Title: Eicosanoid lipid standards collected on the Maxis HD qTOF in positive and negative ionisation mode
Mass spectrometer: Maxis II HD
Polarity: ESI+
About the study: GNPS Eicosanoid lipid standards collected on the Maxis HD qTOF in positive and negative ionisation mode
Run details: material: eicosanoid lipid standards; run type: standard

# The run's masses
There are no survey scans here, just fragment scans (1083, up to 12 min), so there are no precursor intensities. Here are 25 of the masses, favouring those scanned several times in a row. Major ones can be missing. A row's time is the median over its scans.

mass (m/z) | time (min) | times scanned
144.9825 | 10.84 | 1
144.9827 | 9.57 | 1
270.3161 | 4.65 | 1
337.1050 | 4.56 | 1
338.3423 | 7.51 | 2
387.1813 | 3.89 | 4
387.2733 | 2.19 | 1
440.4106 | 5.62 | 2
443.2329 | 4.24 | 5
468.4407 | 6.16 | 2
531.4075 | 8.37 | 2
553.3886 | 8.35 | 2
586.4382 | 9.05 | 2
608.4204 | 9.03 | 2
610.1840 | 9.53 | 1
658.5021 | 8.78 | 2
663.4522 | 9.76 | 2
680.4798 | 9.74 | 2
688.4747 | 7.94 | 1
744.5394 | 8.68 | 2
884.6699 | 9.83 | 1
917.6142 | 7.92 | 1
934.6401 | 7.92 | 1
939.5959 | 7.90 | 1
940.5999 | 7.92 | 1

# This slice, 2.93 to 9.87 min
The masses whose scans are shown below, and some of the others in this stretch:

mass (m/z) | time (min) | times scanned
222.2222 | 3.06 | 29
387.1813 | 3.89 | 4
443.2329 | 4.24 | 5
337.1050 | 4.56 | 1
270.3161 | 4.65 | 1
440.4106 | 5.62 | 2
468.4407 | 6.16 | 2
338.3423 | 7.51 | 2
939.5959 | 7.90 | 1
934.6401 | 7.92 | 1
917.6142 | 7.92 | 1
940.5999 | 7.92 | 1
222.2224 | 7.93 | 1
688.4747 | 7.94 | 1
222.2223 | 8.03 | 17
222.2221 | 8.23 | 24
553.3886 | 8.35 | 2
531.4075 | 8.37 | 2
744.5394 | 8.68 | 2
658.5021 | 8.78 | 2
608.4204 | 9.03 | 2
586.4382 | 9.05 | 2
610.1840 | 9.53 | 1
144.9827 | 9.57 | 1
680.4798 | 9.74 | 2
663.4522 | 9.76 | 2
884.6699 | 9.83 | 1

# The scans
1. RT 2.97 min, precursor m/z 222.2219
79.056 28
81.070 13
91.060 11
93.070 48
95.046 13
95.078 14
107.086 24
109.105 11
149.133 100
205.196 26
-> Ion formula C15H28N+; adduct and structure open. A better scan would help confirm this.
Annotated peaks:
  m/z 81.070 C6H9+
  m/z 93.070 C7H9+
  m/z 107.086 C8H11+
  m/z 149.133 C11H17+ loss of C4H11N
  m/z 205.196 C15H25+ loss of NH3

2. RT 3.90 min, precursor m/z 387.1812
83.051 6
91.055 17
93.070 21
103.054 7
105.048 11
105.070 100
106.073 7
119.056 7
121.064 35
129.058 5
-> C22H27O6+; most likely C22H26O6 as [M+H]+. No structure assigned.
Structure candidates for C22H26O6 [M+H]+, most likely first:
  Cc1ccc(C2OC3COC(c4ccc(C)cc4)OC3C(C(O)CO)O2)cc1, p=51%
  Cc1ccc(C2OCC(C3OC(c4ccc(C)cc4)OC3C(O)CO)O2)cc1, p=5%
  Cc1ccc(C2OCC(C(O)C(O)C3COC(c4ccc(C)cc4)O3)O2)cc1, p=4%
  not listed, p=40%
Annotated peaks:
  m/z 83.051 C5H7O+
  m/z 91.055 C7H7+
  m/z 93.070 C7H9+
  m/z 103.054 C8H7+
  m/z 105.070 C8H9+
  m/z 121.064 C8H9O+

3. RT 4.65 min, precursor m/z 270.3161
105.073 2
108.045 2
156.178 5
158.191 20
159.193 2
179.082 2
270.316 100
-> Low-mass fragments fit 158.191 C10H24N+. Ranked ion formulas (unconfirmed): C18H40N+, score 0.43. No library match.

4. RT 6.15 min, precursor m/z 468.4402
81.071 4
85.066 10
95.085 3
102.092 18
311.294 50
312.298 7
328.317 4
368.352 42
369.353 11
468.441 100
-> [M+H]+ of C29H57NO3; a weak lead is CCCCCCCCCCCCCCCCCC(=O)OCCN1C(C)(C)CC(O)CC1(C)C or something close to it.
Annotated peaks:
  m/z 81.071 C6H9+
  m/z 85.066 C5H9O+
  m/z 95.085 C7H11+
  m/z 102.092 C5H12NO+
  m/z 311.294 C20H39O2+
  m/z 368.352 C23H46NO2+
  m/z 468.441 precursor

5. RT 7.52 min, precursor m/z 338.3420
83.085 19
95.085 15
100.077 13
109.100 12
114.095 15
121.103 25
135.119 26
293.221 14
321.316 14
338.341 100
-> C22H44NO+; most likely C22H43NO as [M+H]+. No structure assigned. Class: Fatty Acyls.
Annotated peaks:
  m/z 83.085 C6H11+
  m/z 95.085 C7H11+
  m/z 100.077 C5H10NO+
  m/z 121.103 C9H13+
  m/z 135.119 C10H15+
  m/z 321.316 C22H41O+ loss of NH3
  m/z 338.341 precursor

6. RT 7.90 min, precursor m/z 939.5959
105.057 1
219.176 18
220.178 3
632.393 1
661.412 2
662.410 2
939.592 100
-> [M+Na]+ of C56H84O10; best candidate, uncertain: CC(C)(C)c1cc(CCC(=O)OCC(CO)(COC(=O)CCc2cc(C(C)(C)C)c(O)c(C(C)(C)C)c2)COC(=O)CCc2cc(C(C)(C)C)c(O)c(C(C)(C)C)c2)cc(C(C)(C)C)c1O.
Structure candidates for C56H84O10 [M+Na]+, most likely first:
  CC(C)(C)c1cc(CCC(=O)OCC(CO)(COC(=O)CCc2cc(C(C)(C)C)c(O)c(C(C)(C)C)c2)COC(=O)CCc2cc(C(C)(C)C)c(O)c(C(C)(C)C)c2)cc(C(C)(C)C)c1O, p=68%
  not listed, p=32%
Annotated peaks:
  m/z 219.176 C15H23O+
  m/z 939.592 precursor

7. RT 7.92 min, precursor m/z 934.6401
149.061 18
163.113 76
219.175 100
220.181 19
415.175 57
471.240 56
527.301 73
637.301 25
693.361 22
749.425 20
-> Comes out with scan 6, and together they fit one molecule, C56H84O10, as [M+Na]+ there and [M+NH4]+ here. Likely CC(C)(C)c1cc(CCC(=O)OCC(CO)(COC(=O)CCc2cc(C(C)(C)C)c(O)c(C(C)(C)C)c2)COC(=O)CCc2cc(C(C)(C)C)c(O)c(C(C)(C)C)c2)cc(C(C)(C)C)c1O (C56H84O10, [M+NH4]+).
Structure candidates for C56H84O10 [M+NH4]+, most likely first:
  CC(C)(C)c1cc(CCC(=O)OCC(CO)(COC(=O)CCc2cc(C(C)(C)C)c(O)c(C(C)(C)C)c2)COC(=O)CCc2cc(C(C)(C)C)c(O)c(C(C)(C)C)c2)cc(C(C)(C)C)c1O, p=75%
  not listed, p=25%
Annotated peaks:
  m/z 149.061 C9H9O2+
  m/z 163.113 C11H15O+
  m/z 219.175 C15H23O+ (piece *Cc1cc(C(C)(C)C)c(O)c(C(C)(C)C)c1)
  m/z 527.301 C31H43O7+
  m/z 637.301 C36H45O10+
  m/z 693.361 C40H53O10+
  m/z 749.425 C44H61O10+

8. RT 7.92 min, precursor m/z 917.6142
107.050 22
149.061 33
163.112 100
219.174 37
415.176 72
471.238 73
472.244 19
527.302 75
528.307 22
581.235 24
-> Comes out with scan 7, and the two masses fit one molecule, C56H84O10, as [M+NH4]+ there and [M+H]+ here. Likely CC(C)(C)c1cc(CCC(=O)OCC(CO)(COC(=O)CCc2cc(C(C)(C)C)c(O)c(C(C)(C)C)c2)COC(=O)CCc2cc(C(C)(C)C)c(O)c(C(C)(C)C)c2)cc(C(C)(C)C)c1O (C56H84O10, [M+H]+).
Structure candidates for C56H84O10 [M+H]+, most likely first:
  CC(C)(C)c1cc(CCC(=O)OCC(CO)(COC(=O)CCc2cc(C(C)(C)C)c(O)c(C(C)(C)C)c2)COC(=O)CCc2cc(C(C)(C)C)c(O)c(C(C)(C)C)c2)cc(C(C)(C)C)c1O, p=73%
  not listed, p=27%
Annotated peaks:
  m/z 107.050 C7H7O+ hydroxybenzyl
  m/z 149.061 C9H9O2+
  m/z 163.112 C11H15O+
  m/z 219.174 C15H23O+ (piece *Cc1cc(C(C)(C)C)c(O)c(C(C)(C)C)c1)
  m/z 527.302 C31H43O7+

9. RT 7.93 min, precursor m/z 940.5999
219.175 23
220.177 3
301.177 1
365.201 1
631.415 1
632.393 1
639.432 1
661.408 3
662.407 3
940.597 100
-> [M+Na]+ of C56H84O10; best candidate, uncertain: CC(C)(C)c1cc(CCC(=O)OCC(CO)(COC(=O)CCc2cc(C(C)(C)C)c(O)c(C(C)(C)C)c2)COC(=O)CCc2cc(C(C)(C)C)c(O)c(C(C)(C)C)c2)cc(C(C)(C)C)c1O. The selected precursor is its M+1 isotope peak.

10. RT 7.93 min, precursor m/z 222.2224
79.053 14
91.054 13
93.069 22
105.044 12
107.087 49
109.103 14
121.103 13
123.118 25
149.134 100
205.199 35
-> Ion formula C15H28N+; adduct and structure open.
Annotated peaks:
  m/z 79.053 C6H7+
  m/z 91.054 C7H7+
  m/z 93.069 C7H9+
  m/z 107.087 C8H11+
  m/z 109.103 C8H13+
  m/z 121.103 C9H13+
  m/z 123.118 C9H15+ loss of C6H13N
  m/z 149.134 C11H17+ loss of C4H11N

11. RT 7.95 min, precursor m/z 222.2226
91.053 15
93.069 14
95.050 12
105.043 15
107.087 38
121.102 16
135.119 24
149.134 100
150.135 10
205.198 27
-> Ion formula C15H28N+; adduct and structure open.
Annotated peaks:
  m/z 93.069 C7H9+
  m/z 107.087 C8H11+
  m/z 121.102 C9H13+
  m/z 135.119 C10H15+ loss of C5H13N
  m/z 149.134 C11H17+ loss of C4H11N
  m/z 205.198 C15H25+ loss of NH3

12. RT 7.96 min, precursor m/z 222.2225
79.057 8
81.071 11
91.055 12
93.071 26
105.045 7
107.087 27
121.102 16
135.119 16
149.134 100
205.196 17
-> Ion formula C15H28N+; adduct and structure open.
Annotated peaks:
  m/z 81.071 C6H9+
  m/z 91.055 C7H7+
  m/z 93.071 C7H9+
  m/z 107.087 C8H11+
  m/z 121.102 C9H13+
  m/z 135.119 C10H15+ loss of C5H13N
  m/z 149.134 C11H17+ loss of C4H11N
  m/z 205.196 C15H25+ loss of NH3

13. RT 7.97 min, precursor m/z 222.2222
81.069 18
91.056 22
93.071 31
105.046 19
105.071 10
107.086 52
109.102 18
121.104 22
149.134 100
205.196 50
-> Ion formula C15H28N+; adduct and structure open.
Annotated peaks:
  m/z 81.069 C6H9+
  m/z 91.056 C7H7+
  m/z 93.071 C7H9+
  m/z 105.071 C8H9+
  m/z 107.086 C8H11+
  m/z 109.102 C8H13+
  m/z 149.134 C11H17+ loss of C4H11N
  m/z 205.196 C15H25+ loss of NH3

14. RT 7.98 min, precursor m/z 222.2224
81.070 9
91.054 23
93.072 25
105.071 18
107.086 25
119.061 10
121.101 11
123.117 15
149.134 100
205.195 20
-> Ion formula C15H28N+; adduct and structure open.
Annotated peaks:
  m/z 81.070 C6H9+
  m/z 91.054 C7H7+
  m/z 105.071 C8H9+
  m/z 107.086 C8H11+
  m/z 121.101 C9H13+
  m/z 123.117 C9H15+ loss of C6H13N
  m/z 149.134 C11H17+ loss of C4H11N
  m/z 205.195 C15H25+ loss of NH3

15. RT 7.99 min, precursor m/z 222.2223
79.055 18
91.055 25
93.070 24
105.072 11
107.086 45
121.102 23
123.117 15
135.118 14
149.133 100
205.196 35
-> Ion formula C15H28N+; adduct and structure open.
Annotated peaks:
  m/z 79.055 C6H7+
  m/z 91.055 C7H7+
  m/z 93.070 C7H9+
  m/z 105.072 C8H9+
  m/z 107.086 C8H11+
  m/z 121.102 C9H13+
  m/z 123.117 C9H15+ loss of C6H13N
  m/z 135.118 C10H15+ loss of C5H13N
  m/z 149.133 C11H17+ loss of C4H11N
  m/z 205.196 C15H25+ loss of NH3

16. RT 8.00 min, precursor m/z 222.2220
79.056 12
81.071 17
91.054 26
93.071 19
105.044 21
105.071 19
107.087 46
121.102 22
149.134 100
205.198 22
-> Ion formula C15H28N+; adduct and structure open.
Annotated peaks:
  m/z 79.056 C6H7+
  m/z 81.071 C6H9+
  m/z 91.054 C7H7+
  m/z 93.071 C7H9+
  m/z 105.071 C8H9+
  m/z 107.087 C8H11+
  m/z 121.102 C9H13+
  m/z 149.134 C11H17+ loss of C4H11N
  m/z 205.198 C15H25+ loss of NH3

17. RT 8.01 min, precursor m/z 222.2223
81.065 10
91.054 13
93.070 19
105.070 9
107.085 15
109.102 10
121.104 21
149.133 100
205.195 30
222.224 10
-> Ion formula C15H28N+; adduct and structure open.
Annotated peaks:
  m/z 91.054 C7H7+
  m/z 93.070 C7H9+
  m/z 105.070 C8H9+
  m/z 107.085 C8H11+
  m/z 109.102 C8H13+
  m/z 149.133 C11H17+ loss of C4H11N
  m/z 205.195 C15H25+ loss of NH3
  m/z 222.224 precursor

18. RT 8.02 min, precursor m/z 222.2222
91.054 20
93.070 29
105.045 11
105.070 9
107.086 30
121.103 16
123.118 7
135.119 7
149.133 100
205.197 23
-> Ion formula C15H28N+; adduct and structure open.
Annotated peaks:
  m/z 91.054 C7H7+
  m/z 93.070 C7H9+
  m/z 105.070 C8H9+
  m/z 107.086 C8H11+
  m/z 121.103 C9H13+
  m/z 123.118 C9H15+ loss of C6H13N
  m/z 135.119 C10H15+ loss of C5H13N
  m/z 149.133 C11H17+ loss of C4H11N
  m/z 205.197 C15H25+ loss of NH3

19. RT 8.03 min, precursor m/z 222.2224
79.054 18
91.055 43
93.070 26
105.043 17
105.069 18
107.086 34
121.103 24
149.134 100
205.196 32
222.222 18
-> Ion formula C15H28N+; adduct and structure open.
Annotated peaks:
  m/z 79.054 C6H7+
  m/z 91.055 C7H7+
  m/z 93.070 C7H9+
  m/z 105.069 C8H9+
  m/z 107.086 C8H11+
  m/z 121.103 C9H13+
  m/z 149.134 C11H17+ loss of C4H11N
  m/z 205.196 C15H25+ loss of NH3
  m/z 222.222 precursor

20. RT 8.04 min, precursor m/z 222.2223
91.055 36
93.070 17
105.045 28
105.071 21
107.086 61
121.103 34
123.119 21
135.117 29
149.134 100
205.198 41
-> Ion formula C15H28N+; adduct and structure open.
Annotated peaks:
  m/z 91.055 C7H7+
  m/z 93.070 C7H9+
  m/z 105.071 C8H9+
  m/z 107.086 C8H11+
  m/z 121.103 C9H13+
  m/z 123.119 C9H15+ loss of C6H13N
  m/z 135.117 C10H15+ loss of C5H13N
  m/z 149.134 C11H17+ loss of C4H11N
  m/z 205.198 C15H25+ loss of NH3

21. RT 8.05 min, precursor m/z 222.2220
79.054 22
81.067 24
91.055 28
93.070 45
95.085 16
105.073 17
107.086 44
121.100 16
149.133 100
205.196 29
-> Ion formula C15H28N+; adduct and structure open.
Annotated peaks:
  m/z 79.054 C6H7+
  m/z 91.055 C7H7+
  m/z 93.070 C7H9+
  m/z 95.085 C7H11+
  m/z 107.086 C8H11+
  m/z 149.133 C11H17+ loss of C4H11N
  m/z 205.196 C15H25+ loss of NH3

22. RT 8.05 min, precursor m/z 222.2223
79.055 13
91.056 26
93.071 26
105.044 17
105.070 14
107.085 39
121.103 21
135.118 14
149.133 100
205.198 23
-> Ion formula C15H28N+; adduct and structure open.
Annotated peaks:
  m/z 79.055 C6H7+
  m/z 91.056 C7H7+
  m/z 93.071 C7H9+
  m/z 105.070 C8H9+
  m/z 107.085 C8H11+
  m/z 121.103 C9H13+
  m/z 135.118 C10H15+ loss of C5H13N
  m/z 149.133 C11H17+ loss of C4H11N
  m/z 205.198 C15H25+ loss of NH3

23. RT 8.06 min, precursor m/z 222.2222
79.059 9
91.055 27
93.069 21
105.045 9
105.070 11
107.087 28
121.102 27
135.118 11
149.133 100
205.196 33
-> Ion formula C15H28N+; adduct and structure open.
Annotated peaks:
  m/z 91.055 C7H7+
  m/z 93.069 C7H9+
  m/z 105.070 C8H9+
  m/z 107.087 C8H11+
  m/z 121.102 C9H13+
  m/z 135.118 C10H15+ loss of C5H13N
  m/z 149.133 C11H17+ loss of C4H11N
  m/z 205.196 C15H25+ loss of NH3

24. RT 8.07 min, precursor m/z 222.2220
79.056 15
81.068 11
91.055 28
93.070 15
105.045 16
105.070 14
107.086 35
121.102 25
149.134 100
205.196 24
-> Ion formula C15H28N+; adduct and structure open.
Annotated peaks:
  m/z 79.056 C6H7+
  m/z 91.055 C7H7+
  m/z 93.070 C7H9+
  m/z 105.070 C8H9+
  m/z 107.086 C8H11+
  m/z 121.102 C9H13+
  m/z 149.134 C11H17+ loss of C4H11N
  m/z 205.196 C15H25+ loss of NH3

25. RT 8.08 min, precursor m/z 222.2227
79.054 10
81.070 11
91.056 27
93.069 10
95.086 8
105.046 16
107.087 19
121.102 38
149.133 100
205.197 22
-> Ion formula C15H28N+; adduct and structure open.
Annotated peaks:
  m/z 79.054 C6H7+
  m/z 81.070 C6H9+
  m/z 91.056 C7H7+
  m/z 93.069 C7H9+
  m/z 95.086 C7H11+
  m/z 107.087 C8H11+
  m/z 121.102 C9H13+
  m/z 149.133 C11H17+ loss of C4H11N
  m/z 205.197 C15H25+ loss of NH3

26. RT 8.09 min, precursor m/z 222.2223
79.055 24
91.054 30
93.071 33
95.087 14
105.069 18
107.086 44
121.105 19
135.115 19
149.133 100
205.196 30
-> Ion formula C15H28N+; adduct and structure open.
Annotated peaks:
  m/z 79.055 C6H7+
  m/z 91.054 C7H7+
  m/z 93.071 C7H9+
  m/z 95.087 C7H11+
  m/z 107.086 C8H11+
  m/z 149.133 C11H17+ loss of C4H11N
  m/z 205.196 C15H25+ loss of NH3

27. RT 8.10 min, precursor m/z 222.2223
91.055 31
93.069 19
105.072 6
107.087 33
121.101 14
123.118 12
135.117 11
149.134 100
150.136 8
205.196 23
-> Ion formula C15H28N+; adduct and structure open.
Annotated peaks:
  m/z 91.055 C7H7+
  m/z 93.069 C7H9+
  m/z 105.072 C8H9+
  m/z 107.087 C8H11+
  m/z 121.101 C9H13+
  m/z 123.118 C9H15+ loss of C6H13N
  m/z 135.117 C10H15+ loss of C5H13N
  m/z 149.134 C11H17+ loss of C4H11N
  m/z 205.196 C15H25+ loss of NH3

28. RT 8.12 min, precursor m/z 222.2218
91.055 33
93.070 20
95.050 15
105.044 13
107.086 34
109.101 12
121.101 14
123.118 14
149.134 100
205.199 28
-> Ion formula C15H28N+; adduct and structure open.
Annotated peaks:
  m/z 91.055 C7H7+
  m/z 93.070 C7H9+
  m/z 107.086 C8H11+
  m/z 109.101 C8H13+
  m/z 121.101 C9H13+
  m/z 123.118 C9H15+ loss of C6H13N
  m/z 149.134 C11H17+ loss of C4H11N

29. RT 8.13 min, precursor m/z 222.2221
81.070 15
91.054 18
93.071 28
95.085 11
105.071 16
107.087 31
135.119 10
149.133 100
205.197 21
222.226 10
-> Ion formula C15H28N+; adduct and structure open.
Annotated peaks:
  m/z 81.070 C6H9+
  m/z 91.054 C7H7+
  m/z 93.071 C7H9+
  m/z 95.085 C7H11+
  m/z 105.071 C8H9+
  m/z 107.087 C8H11+
  m/z 135.119 C10H15+ loss of C5H13N
  m/z 149.133 C11H17+ loss of C4H11N
  m/z 205.197 C15H25+ loss of NH3
  m/z 222.226 precursor

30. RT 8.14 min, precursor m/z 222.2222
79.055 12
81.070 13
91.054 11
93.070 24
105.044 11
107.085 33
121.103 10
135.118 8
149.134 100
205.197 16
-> Ion formula C15H28N+; adduct and structure open.
Annotated peaks:
  m/z 79.055 C6H7+
  m/z 81.070 C6H9+
  m/z 91.054 C7H7+
  m/z 93.070 C7H9+
  m/z 107.085 C8H11+
  m/z 121.103 C9H13+
  m/z 135.118 C10H15+ loss of C5H13N
  m/z 149.134 C11H17+ loss of C4H11N
  m/z 205.197 C15H25+ loss of NH3

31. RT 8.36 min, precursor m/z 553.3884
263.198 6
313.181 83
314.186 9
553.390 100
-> C30H58NaO5S+; most likely C30H58O5S as [M+Na]+. No structure assigned.
Structure candidates for C30H58O5S [M+Na]+, most likely first:
  Didodecyl 3,3'-sulphinylbispropionate, CCCCCCCCCCCCOC(=O)CC[S+]([O-])CCC(=O)OCCCCCCCCCCCC, p=37%
  not listed, p=63%
Annotated peaks:
  m/z 263.198 C15H28NaO2+
  m/z 313.181 C15H30NaO3S+
  m/z 553.390 precursor

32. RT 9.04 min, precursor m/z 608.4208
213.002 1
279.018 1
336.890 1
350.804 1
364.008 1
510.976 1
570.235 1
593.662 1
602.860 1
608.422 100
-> Best ion formula, uncertain: C36H60NNaO3P+. This ion alone may not settle the call.

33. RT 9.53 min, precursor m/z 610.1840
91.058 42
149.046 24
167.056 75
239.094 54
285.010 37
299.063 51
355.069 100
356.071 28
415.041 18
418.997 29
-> Reads as siloxane background ion.

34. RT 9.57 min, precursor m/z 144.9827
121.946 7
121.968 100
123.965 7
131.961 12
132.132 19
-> Likely chromium adduct ion: CrC2H7NO3+. A better scan would help confirm this.

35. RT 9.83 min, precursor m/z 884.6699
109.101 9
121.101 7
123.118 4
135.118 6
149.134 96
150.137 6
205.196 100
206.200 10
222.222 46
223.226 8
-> Low-mass fragments fit 149.134 C11H17+, 135.118 C10H15+. Formula: undetermined. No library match.

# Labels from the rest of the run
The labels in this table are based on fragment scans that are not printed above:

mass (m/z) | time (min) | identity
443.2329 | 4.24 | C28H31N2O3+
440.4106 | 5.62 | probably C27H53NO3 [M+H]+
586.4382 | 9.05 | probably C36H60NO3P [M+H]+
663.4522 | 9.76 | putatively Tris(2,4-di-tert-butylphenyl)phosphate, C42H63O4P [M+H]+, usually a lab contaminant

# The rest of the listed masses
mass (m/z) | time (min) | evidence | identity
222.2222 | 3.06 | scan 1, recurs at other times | probably C15H28N+ (perhaps background, or a peak's tail)
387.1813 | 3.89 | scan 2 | probably C22H26O6 [M+H]+
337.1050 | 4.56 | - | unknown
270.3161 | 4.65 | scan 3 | unknown
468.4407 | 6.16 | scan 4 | tentatively CCCCCCCCCCCCCCCCCC(=O)OCCN1C(C)(C)CC(O)CC1(C)C or an isomer, C29H57NO3 [M+H]+, usually a lab contaminant
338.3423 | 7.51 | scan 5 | probably C22H43NO [M+H]+
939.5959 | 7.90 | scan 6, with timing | probably [M+Na]+ of the molecule that gives 917.6142 (C56H84O10), usually a lab contaminant
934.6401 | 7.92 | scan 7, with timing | probably [M+NH4]+ of the molecule that gives 917.6142 (C56H84O10), usually a lab contaminant
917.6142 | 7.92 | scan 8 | likely CC(C)(C)c1cc(CCC(=O)OCC(CO)(COC(=O)CCc2cc(C(C)(C)C)c(O)c(C(C)(C)C)c2)COC(=O)CCc2cc(C(C)(C)C)c(O)c(C(C)(C)C)c2)cc(C(C)(C)C)c1O, C56H84O10 [M+H]+, usually a lab contaminant
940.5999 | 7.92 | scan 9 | perhaps an isotope peak of C56H84NaO10+
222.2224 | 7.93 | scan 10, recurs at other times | C15H28N+ (perhaps background, or a peak's tail)
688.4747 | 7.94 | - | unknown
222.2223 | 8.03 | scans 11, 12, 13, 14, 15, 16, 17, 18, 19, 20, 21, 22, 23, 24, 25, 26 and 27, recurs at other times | C15H28N+ (perhaps background, or a peak's tail)
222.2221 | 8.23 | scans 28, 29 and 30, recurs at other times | C15H28N+ (perhaps background, or a peak's tail)
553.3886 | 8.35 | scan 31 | probably C30H58O5S [M+Na]+
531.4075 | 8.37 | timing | probably [M+H]+ of the molecule that gives 553.3886 (C30H58O5S)
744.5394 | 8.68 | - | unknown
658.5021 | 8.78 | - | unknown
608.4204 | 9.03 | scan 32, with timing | probably [M+Na]+ of the molecule that gives 586.4382 (C36H60NO3P)
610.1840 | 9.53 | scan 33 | probably a siloxane background ion
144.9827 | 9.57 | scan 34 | probably a chromium adduct ion
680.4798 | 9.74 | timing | probably [M+NH4]+ of the molecule that gives 663.4522 (putatively Tris(2,4-di-tert-butylphenyl)phosphate), usually a lab contaminant
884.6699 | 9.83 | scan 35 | unknown

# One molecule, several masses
- At 7.92 min, 3 masses probably come from one molecule, likely CC(C)(C)c1cc(CCC(=O)OCC(CO)(COC(=O)CCc2cc(C(C)(C)C)c(O)c(C(C)(C)C)c2)COC(=O)CCc2cc(C(C)(C)C)c(O)c(C(C)(C)C)c2)cc(C(C)(C)C)c1O (C56H84O10), usually a lab contaminant: 917.6142 [M+H]+, 939.5959 [M+Na]+ and 934.6401 [M+NH4]+.
- At 8.35 min, 2 masses probably come from one molecule, C30H58O5S: 553.3886 [M+Na]+ and 531.4075 [M+H]+.
- At 9.05 min, 2 masses probably come from one molecule, C36H60NO3P: 586.4382 [M+H]+ and 608.4204 [M+Na]+.
- At 9.76 min, 2 masses probably come from one molecule, putatively Tris(2,4-di-tert-butylphenyl)phosphate (C42H63O4P), usually a lab contaminant: 663.4522 [M+H]+ and 680.4798 [M+NH4]+.